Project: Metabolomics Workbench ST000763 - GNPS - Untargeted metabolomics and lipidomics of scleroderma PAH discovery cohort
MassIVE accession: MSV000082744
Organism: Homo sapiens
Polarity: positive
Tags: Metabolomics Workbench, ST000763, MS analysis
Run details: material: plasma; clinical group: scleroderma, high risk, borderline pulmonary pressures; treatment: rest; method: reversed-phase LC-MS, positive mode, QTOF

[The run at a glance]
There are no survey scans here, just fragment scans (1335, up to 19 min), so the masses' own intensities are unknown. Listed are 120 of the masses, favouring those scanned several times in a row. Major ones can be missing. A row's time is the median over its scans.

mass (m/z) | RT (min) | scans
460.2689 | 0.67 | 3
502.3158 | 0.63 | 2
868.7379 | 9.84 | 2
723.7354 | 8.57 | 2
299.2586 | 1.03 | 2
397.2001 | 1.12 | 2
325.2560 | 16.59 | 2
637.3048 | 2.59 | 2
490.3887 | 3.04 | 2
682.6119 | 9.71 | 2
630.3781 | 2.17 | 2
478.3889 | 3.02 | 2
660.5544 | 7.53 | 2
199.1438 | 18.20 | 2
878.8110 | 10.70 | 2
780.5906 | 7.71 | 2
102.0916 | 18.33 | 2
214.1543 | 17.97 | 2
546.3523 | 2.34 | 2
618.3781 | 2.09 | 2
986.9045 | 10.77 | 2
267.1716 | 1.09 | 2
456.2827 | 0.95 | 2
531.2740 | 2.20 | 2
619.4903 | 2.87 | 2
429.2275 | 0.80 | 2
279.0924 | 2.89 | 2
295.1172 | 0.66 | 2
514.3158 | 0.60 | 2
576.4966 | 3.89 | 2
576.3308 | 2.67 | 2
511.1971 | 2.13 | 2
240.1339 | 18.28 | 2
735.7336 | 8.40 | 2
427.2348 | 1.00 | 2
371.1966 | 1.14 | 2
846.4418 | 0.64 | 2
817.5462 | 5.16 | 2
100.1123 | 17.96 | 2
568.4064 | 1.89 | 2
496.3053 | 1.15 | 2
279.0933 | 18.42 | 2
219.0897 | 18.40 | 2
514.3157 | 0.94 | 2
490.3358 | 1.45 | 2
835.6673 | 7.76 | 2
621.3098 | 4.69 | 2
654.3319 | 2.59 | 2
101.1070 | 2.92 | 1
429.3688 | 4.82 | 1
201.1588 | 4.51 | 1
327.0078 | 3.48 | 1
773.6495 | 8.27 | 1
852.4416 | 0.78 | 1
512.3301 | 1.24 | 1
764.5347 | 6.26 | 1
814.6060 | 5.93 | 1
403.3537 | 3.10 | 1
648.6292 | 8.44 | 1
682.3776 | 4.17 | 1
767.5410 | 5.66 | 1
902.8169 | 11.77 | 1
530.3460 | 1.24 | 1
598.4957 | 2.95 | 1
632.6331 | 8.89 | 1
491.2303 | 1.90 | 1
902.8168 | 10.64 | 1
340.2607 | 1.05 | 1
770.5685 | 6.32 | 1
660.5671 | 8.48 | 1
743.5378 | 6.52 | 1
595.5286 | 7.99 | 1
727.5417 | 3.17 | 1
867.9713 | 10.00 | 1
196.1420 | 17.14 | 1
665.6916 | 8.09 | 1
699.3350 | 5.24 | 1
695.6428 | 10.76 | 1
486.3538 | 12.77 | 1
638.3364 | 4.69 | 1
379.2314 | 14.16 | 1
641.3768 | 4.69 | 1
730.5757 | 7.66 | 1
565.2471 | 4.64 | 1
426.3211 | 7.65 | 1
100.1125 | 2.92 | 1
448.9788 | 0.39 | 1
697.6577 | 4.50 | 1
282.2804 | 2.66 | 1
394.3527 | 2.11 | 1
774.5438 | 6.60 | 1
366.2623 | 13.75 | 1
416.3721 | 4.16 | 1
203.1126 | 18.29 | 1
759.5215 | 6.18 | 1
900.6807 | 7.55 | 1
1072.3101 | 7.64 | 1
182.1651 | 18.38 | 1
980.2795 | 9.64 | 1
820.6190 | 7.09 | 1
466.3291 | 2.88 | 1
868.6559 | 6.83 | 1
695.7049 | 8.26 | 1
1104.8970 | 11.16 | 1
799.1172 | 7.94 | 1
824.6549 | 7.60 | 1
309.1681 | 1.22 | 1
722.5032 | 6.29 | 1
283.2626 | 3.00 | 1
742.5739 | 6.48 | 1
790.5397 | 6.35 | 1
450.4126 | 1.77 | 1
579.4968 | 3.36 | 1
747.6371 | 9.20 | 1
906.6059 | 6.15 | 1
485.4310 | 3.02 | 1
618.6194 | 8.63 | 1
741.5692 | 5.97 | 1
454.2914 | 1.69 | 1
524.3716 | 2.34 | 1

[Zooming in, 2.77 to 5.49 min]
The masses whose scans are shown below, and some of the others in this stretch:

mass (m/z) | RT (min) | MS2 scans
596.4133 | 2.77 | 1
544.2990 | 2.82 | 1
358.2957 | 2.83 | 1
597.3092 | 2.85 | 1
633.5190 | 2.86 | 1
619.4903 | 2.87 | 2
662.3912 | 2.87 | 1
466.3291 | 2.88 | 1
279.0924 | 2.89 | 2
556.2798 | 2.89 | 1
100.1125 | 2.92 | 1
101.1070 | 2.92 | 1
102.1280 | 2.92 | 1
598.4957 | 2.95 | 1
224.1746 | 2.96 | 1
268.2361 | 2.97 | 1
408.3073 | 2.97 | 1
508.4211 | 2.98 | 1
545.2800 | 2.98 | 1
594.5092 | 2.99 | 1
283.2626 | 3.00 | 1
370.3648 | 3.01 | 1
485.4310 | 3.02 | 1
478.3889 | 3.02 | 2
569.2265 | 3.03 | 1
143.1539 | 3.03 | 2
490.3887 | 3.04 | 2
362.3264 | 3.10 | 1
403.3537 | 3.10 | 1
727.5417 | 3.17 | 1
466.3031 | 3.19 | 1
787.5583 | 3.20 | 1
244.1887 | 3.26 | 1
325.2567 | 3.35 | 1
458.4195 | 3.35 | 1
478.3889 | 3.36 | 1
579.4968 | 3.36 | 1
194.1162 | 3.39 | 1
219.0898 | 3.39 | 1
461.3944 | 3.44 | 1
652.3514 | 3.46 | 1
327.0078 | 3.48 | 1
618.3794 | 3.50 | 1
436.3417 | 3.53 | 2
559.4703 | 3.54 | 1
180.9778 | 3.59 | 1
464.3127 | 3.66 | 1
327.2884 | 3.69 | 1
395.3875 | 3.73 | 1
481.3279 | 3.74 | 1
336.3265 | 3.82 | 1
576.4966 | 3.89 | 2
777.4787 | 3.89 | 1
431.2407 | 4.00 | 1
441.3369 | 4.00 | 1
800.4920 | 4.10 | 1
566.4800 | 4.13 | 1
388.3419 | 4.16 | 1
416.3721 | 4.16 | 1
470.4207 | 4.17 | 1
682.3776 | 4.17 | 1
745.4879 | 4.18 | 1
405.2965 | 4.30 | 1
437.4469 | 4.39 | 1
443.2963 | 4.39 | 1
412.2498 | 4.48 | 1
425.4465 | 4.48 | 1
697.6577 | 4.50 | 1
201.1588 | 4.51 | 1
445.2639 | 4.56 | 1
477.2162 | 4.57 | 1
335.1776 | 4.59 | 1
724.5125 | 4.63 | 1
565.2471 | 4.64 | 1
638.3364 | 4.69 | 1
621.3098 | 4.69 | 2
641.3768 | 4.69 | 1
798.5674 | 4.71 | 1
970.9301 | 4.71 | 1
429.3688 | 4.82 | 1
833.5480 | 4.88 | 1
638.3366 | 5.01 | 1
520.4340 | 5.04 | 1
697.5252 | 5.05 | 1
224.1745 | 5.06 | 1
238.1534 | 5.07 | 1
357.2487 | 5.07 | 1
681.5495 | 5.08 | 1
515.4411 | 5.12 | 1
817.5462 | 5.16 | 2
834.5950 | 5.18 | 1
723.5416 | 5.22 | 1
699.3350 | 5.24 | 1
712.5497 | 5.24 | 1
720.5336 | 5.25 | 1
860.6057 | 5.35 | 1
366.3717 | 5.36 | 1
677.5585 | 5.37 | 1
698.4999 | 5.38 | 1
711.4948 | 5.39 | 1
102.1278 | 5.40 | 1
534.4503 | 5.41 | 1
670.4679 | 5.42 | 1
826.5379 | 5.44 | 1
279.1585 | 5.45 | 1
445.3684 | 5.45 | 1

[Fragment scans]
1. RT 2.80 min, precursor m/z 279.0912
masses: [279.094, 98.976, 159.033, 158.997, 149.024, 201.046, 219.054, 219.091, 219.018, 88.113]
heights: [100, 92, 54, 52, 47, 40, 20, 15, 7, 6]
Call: Likely metal adduct ion.

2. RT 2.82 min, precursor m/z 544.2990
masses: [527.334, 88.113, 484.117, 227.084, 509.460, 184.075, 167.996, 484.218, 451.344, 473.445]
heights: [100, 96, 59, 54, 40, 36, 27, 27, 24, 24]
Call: Small ions: 88.113 C5H14N+.

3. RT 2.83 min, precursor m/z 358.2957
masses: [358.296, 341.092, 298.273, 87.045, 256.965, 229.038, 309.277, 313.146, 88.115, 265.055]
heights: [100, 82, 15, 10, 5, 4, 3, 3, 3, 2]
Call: Tentative composition C20H40NO4+.

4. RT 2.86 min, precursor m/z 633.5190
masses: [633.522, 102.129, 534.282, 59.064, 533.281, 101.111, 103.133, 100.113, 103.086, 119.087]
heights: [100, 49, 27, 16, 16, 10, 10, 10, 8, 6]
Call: Small ions: 119.087 C9H11+, 100.113 C6H14N+.

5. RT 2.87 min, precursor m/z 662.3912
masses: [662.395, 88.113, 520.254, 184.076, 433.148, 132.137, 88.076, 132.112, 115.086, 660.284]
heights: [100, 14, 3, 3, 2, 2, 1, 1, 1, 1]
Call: Small ions: 115.086 C5H11N2O+, 88.076 C4H10NO+.

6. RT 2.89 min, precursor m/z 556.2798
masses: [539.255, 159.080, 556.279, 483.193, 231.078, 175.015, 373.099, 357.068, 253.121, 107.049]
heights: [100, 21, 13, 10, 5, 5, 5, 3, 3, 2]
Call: Mass differences fit NH3 to 539.255. Candidate ion formulas, none certain: C33H38N3O5+ 0.41.

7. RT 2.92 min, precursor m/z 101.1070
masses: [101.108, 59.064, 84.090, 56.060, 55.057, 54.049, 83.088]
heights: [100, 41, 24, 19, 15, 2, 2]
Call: Tentative composition C5H13N2+. May be an in-source fragment.

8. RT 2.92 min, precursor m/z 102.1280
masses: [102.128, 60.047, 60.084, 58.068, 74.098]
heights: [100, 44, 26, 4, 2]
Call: Tentative composition C6H16N+.

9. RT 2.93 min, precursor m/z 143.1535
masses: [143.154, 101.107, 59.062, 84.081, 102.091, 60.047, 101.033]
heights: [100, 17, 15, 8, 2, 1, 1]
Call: C8H19N2+; most likely C8H18N2 as [M+H]+. No structure assigned. Likely class: Organonitrogen compounds.
Possible structures for C8H18N2 [M+H]+ (probability):
- N,N'-di(propan-2-yl)ethene-1,2-diamine, CC(C)NC=CNC(C)C 0.06
- N,N'-di(propan-2-yl)ethanimidamide, CC(=NC(C)C)NC(C)C 0.06
- not listed 0.88
Peak assignments:
- 84.081: C5H10N+
- 101.107: C5H13N2+
- 143.154: precursor

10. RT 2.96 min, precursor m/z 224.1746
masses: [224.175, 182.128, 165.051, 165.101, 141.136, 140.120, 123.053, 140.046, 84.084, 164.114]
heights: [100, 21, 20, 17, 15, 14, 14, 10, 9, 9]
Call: Mass differences fit C3H6 to 182.128, C3H9N to 165.101.

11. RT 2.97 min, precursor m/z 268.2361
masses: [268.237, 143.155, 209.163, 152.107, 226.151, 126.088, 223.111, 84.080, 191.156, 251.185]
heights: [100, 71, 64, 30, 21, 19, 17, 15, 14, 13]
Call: Mass differences fit C3H9N to 209.163. Small ions: 143.155 C8H19N2+, 84.080 C5H10N+. Possible markers: 84.080 (lysine or pipecolate immonium).

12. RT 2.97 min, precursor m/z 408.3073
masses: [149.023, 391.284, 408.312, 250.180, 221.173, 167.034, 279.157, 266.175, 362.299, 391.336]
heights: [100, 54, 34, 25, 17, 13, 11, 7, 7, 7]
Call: Ion formula C24H42NO4+; adduct and structure open. Likely class: Benzene and substituted derivatives.
Peak assignments:
- 149.023: C8H5O3+
- 167.034: C8H7O4+
- 250.180: C15H24NO2+
- 266.175: C15H24NO3+
- 391.284: C24H39O4+
- 408.312: precursor

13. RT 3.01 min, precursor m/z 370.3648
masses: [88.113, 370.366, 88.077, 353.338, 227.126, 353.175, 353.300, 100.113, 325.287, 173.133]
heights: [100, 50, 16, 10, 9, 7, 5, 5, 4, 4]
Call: Tentative composition C23H48NO2+. A better scan would help confirm this.
Peak assignments:
- 88.113: C5H14N+
- 100.113: C6H14N+
- 370.366: precursor

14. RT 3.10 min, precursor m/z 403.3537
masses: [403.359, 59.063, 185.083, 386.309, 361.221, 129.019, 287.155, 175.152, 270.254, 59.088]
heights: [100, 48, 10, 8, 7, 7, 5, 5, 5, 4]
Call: No annotation.

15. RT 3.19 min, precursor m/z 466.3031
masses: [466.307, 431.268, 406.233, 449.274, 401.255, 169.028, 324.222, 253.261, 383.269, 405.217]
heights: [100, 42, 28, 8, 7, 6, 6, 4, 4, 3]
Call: Mass differences fit H2O + NH3 to 431.268. Candidate ion formulas, none certain: C26H41N3NaO3+ 0.10.

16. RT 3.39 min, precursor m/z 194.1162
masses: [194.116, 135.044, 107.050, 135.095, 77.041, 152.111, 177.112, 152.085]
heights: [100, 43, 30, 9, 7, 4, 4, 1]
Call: Mass differences fit C3H9N to 135.044. Small ions: 107.050 C7H7O+. Candidate ion formulas, none certain: C11H16NO2+ 0.27.

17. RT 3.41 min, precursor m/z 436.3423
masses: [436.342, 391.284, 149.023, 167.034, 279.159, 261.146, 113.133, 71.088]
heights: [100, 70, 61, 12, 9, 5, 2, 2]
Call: C26H46NO4+; most likely C26H42O4 as [M+NH4]+. No structure assigned. Likely class: Benzene and substituted derivatives.
Peak assignments:
- 149.023: C8H5O3+
- 167.034: C8H7O4+
- 279.159: C16H23O4+
- 391.284: C24H39O4+
- 436.342: precursor

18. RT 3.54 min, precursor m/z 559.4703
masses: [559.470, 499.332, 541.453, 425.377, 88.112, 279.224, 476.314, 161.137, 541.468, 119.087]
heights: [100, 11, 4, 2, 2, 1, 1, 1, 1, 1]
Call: Small ions: 119.087 C9H11+, 88.112 C5H14N+.

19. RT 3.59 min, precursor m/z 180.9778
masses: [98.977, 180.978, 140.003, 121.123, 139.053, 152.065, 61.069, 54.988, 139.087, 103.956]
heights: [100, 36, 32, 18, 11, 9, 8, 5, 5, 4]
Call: Likely inorganic or metal-containing ion.

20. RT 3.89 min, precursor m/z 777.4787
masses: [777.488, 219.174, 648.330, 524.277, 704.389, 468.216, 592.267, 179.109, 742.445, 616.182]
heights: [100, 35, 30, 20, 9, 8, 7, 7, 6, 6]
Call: Mass differences fit H2O + NH3 to 742.445.

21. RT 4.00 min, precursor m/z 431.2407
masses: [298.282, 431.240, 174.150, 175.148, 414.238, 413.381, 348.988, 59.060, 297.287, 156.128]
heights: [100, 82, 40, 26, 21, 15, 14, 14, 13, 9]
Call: Small ions: 174.150 C9H20NO2+, 59.060 C2H7N2+.

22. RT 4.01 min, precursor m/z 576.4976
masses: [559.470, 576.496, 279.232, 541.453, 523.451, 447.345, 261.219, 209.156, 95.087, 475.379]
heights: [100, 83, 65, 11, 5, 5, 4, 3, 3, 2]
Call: C36H66NO4+; most likely C36H62O4 as [M+NH4]+. No structure assigned.
Peak assignments:
- 279.232: C18H31O2+
- 447.345: C28H47O4+
- 523.451: C36H59O2+
- 559.470: C36H63O4+
- 576.496: precursor

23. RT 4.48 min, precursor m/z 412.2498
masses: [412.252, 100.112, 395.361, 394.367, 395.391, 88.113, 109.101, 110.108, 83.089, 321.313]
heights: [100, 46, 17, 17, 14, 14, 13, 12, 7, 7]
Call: Small ions: 109.101 C8H13+, 100.112 C6H14N+, 88.113 C5H14N+.

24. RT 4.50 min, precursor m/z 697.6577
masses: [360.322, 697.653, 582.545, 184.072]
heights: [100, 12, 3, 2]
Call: Tentative composition C44H86N2NaO2+.
Peak assignments:
- 360.322: C22H43NNaO+
- 697.653: precursor

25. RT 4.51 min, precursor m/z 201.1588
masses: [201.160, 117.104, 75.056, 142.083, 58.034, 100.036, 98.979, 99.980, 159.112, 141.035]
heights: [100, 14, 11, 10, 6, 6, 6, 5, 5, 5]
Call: Mass differences fit C3H6 to 159.112.

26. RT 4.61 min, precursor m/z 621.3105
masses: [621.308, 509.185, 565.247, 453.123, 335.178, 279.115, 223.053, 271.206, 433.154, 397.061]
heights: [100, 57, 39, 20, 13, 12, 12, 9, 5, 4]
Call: C33H51O7P2+; most likely C33H50O7P2 as [M+H]+. No structure assigned. Likely class: Benzene and substituted derivatives.
Peak assignments:
- 223.053: C11H12O3P+
- 271.206: C19H27O+
- 279.115: C15H20O3P+
- 397.061: C17H19O7P2+
- 433.154: C19H31O7P2+
- 453.123: C21H27O7P2+
- 509.185: C25H35O7P2+
- 565.247: C29H43O7P2+
- 621.308: precursor

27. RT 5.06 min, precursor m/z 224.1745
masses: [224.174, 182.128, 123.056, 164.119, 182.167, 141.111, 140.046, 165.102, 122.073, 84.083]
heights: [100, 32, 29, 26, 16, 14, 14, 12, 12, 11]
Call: Mass differences fit C3H6 to 182.128, C3H9N to 165.102.

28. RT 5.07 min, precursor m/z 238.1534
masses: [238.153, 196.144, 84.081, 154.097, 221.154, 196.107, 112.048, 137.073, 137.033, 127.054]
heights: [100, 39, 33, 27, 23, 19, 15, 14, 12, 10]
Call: Mass differences fit C2H2O to 196.144, C3H6 to 196.107. Small ions: 154.097 C7H12N3O+, 84.081 C5H10N+. Possible markers: 84.081 (lysine or pipecolate immonium).

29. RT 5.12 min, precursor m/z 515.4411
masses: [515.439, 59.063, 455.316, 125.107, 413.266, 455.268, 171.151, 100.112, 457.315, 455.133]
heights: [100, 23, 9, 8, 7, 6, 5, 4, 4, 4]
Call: Small ions: 100.112 C6H14N+.

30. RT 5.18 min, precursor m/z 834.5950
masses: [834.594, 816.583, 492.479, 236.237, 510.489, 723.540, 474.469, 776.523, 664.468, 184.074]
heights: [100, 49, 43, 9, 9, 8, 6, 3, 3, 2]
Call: Tentatively the lipid Hex2Cer 32:1;O2 (C44H83NO13, [M+H]+).
Peak assignments:
- 236.237: C16H30N+
- 474.469: C32H60NO+
- 492.479: C32H62NO2+
- 510.489: C32H64NO3+
- 664.468: C34H66NO11+
- 723.540: C42H75O9+
- 776.523: C40H74NO13+
- 816.583: C44H82NO12+
- 834.594: precursor

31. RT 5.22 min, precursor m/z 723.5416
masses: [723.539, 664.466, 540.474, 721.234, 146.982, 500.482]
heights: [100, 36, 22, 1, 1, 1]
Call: Tentatively the lipid SM 34:2;O2 (C39H77N2O6P, [M+Na]+).
Peak assignments:
- 540.474: C34H63NNaO2+
- 664.466: C36H68NNaO6P+
- 723.539: precursor

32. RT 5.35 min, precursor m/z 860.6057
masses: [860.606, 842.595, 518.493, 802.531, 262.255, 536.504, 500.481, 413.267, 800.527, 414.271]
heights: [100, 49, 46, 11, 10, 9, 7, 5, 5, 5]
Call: Tentatively the lipid Hex2Cer 34:2;O2 (C46H85NO13, [M+H]+). A better scan would help confirm this.
Peak assignments:
- 262.255: C18H32N+
- 413.267: C26H37O4+
- 414.271: C18H40NO9+
- 518.493: C34H64NO2+
- 536.504: C34H66NO3+
- 800.527: C43H76O13+•
- 802.531: C42H76NO13+
- 842.595: C46H84NO12+
- 860.606: precursor

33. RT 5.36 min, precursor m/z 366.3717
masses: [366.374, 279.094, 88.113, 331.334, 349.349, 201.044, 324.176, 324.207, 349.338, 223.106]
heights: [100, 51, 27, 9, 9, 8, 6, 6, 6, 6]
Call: Tentative composition C24H48NO+.

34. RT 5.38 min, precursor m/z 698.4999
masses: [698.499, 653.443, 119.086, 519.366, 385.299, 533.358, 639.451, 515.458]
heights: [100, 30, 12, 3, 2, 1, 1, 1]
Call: Mass differences fit C2H7N to 653.443. Small ions: 119.086 C9H11+.

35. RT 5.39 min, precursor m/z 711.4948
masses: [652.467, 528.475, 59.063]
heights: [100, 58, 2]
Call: Tentative composition C42H67N2O7+. Another ion of the same compound would help confirm this.
Peak assignments:
- 652.467: C41H64O6+•

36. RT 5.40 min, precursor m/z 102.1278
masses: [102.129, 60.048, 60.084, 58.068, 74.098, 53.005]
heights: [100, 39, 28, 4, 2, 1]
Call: Tentative composition C6H16N+.

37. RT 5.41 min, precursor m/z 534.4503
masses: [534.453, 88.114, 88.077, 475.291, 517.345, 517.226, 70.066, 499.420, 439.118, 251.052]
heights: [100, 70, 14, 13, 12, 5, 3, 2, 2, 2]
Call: Tentative composition C33H60NO4+. A better scan would help confirm this.

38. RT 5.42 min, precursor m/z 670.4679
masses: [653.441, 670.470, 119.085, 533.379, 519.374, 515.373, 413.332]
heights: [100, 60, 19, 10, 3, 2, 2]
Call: C40H64NO7+; most likely C40H60O7 as [M+NH4]+. No structure assigned.
Peak assignments:
- 119.085: C9H11+
- 653.441: C40H61O7+
- 670.470: precursor

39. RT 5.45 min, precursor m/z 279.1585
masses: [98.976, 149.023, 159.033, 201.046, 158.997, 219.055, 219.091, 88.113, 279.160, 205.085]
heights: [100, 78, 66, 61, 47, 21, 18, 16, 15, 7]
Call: Probably not a sample metabolite as such: calcium adduct ion, CaC10H27N2O4+.

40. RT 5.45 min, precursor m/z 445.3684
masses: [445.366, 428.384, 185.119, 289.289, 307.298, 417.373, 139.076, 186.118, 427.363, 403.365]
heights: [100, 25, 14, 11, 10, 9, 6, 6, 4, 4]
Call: Tentative composition C29H49O3+. A better scan would help confirm this.
Peak assignments:
- 139.076: C8H11O2+
- 185.119: C10H17O3+
- 289.289: C21H37+
- 307.298: C21H39O+
- 417.373: C28H49O2+
- 445.366: precursor

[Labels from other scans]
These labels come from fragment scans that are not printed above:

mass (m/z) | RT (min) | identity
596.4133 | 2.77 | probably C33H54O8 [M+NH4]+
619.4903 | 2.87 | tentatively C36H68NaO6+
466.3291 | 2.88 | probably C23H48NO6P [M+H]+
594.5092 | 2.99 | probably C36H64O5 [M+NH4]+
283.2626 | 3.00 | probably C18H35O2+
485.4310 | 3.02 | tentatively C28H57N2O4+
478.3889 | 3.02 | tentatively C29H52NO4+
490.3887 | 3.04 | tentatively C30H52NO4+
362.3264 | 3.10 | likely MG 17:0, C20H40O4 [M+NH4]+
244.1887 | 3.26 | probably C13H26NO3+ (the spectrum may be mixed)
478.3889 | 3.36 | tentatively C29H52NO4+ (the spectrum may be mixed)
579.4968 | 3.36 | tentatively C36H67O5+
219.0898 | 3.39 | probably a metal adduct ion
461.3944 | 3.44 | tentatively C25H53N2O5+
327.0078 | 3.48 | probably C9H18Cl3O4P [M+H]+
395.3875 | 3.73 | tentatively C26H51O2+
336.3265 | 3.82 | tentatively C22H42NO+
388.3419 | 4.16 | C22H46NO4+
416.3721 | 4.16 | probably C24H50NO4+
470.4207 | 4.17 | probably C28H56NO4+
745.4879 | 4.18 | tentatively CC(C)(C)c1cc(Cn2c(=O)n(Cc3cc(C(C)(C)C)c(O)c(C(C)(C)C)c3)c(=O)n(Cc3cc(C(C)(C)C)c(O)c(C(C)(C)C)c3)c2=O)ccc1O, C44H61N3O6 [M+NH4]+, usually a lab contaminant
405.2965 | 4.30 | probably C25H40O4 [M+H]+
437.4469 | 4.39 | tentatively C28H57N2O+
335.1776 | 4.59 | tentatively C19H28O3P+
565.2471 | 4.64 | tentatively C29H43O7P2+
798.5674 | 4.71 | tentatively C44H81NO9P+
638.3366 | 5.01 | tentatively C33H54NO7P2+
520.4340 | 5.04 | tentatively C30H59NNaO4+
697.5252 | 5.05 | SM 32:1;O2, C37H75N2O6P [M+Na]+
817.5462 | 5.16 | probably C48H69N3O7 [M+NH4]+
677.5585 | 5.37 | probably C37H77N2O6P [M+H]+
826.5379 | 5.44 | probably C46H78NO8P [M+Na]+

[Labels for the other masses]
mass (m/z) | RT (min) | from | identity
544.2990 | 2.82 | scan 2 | unlabelled
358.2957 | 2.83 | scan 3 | tentatively C20H40NO4+
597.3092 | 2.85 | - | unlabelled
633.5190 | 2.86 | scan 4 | unlabelled
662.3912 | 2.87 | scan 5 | unlabelled
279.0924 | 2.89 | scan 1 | probably a metal adduct ion
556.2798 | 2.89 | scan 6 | unlabelled
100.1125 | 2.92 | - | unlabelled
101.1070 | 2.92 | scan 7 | tentatively C5H13N2+
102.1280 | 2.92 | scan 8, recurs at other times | tentatively C6H16N+ (perhaps background, or a peak's tail)
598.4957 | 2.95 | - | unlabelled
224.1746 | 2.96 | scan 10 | unlabelled
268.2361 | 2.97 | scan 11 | unlabelled
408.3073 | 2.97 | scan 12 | C24H42NO4+
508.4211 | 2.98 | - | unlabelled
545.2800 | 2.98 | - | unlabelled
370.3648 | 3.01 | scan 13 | tentatively C23H48NO2+
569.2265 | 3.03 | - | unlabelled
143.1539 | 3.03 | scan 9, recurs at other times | probably C8H18N2 [M+H]+ (perhaps background, or a peak's tail)
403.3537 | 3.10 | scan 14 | unlabelled
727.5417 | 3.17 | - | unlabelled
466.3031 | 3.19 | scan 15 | unlabelled
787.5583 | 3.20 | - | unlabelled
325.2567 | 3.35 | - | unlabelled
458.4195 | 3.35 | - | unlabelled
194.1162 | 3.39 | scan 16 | unlabelled
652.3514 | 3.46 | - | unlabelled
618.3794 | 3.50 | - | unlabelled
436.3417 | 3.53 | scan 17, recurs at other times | probably C26H42O4 [M+NH4]+ (perhaps background, or a peak's tail)
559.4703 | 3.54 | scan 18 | unlabelled
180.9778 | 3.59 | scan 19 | probably an inorganic or metal-containing ion
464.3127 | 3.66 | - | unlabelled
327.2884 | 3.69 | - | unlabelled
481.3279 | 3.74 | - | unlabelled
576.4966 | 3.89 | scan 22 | probably C36H62O4 [M+NH4]+
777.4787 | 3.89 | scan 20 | unlabelled
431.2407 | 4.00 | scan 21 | unlabelled
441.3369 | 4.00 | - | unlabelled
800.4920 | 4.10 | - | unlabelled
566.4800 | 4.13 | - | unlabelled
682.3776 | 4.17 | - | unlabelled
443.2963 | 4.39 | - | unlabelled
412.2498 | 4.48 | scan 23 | unlabelled
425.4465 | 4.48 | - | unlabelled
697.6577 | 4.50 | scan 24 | tentatively C44H86N2NaO2+
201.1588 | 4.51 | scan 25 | unlabelled
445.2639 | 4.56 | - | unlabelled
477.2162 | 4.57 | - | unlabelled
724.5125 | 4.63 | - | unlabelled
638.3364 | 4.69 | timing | probably [M+NH4]+ of the molecule that gives 621.3098 (C33H50O7P2)
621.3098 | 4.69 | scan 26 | probably C33H50O7P2 [M+H]+
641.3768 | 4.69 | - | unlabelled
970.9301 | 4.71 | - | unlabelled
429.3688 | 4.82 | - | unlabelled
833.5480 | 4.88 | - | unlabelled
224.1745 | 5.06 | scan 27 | unlabelled
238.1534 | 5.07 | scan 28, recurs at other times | unlabelled (perhaps background, or a peak's tail)
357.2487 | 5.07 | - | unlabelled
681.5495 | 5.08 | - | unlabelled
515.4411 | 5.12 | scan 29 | unlabelled
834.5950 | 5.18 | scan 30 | tentatively Hex2Cer 32:1;O2, C44H83NO13 [M+H]+
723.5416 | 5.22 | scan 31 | tentatively SM 34:2;O2, C39H77N2O6P [M+Na]+
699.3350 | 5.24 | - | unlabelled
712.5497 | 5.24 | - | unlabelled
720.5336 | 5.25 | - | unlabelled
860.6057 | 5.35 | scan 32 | tentatively Hex2Cer 34:2;O2, C46H85NO13 [M+H]+
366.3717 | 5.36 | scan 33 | tentatively C24H48NO+
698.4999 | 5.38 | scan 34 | unlabelled
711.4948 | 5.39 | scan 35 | tentatively C42H67N2O7+
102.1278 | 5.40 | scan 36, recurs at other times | tentatively C6H16N+ (perhaps background, or a peak's tail)
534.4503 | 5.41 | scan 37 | tentatively C33H60NO4+
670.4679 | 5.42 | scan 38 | probably C40H60O7 [M+NH4]+
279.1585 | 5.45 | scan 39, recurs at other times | probably a calcium adduct ion (perhaps background, or a peak's tail)
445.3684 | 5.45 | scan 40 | tentatively C29H49O3+

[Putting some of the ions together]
- At 4.69 min, 2 masses probably come from one molecule, C33H50O7P2: 621.3098 [M+H]+ and 638.3364 [M+NH4]+.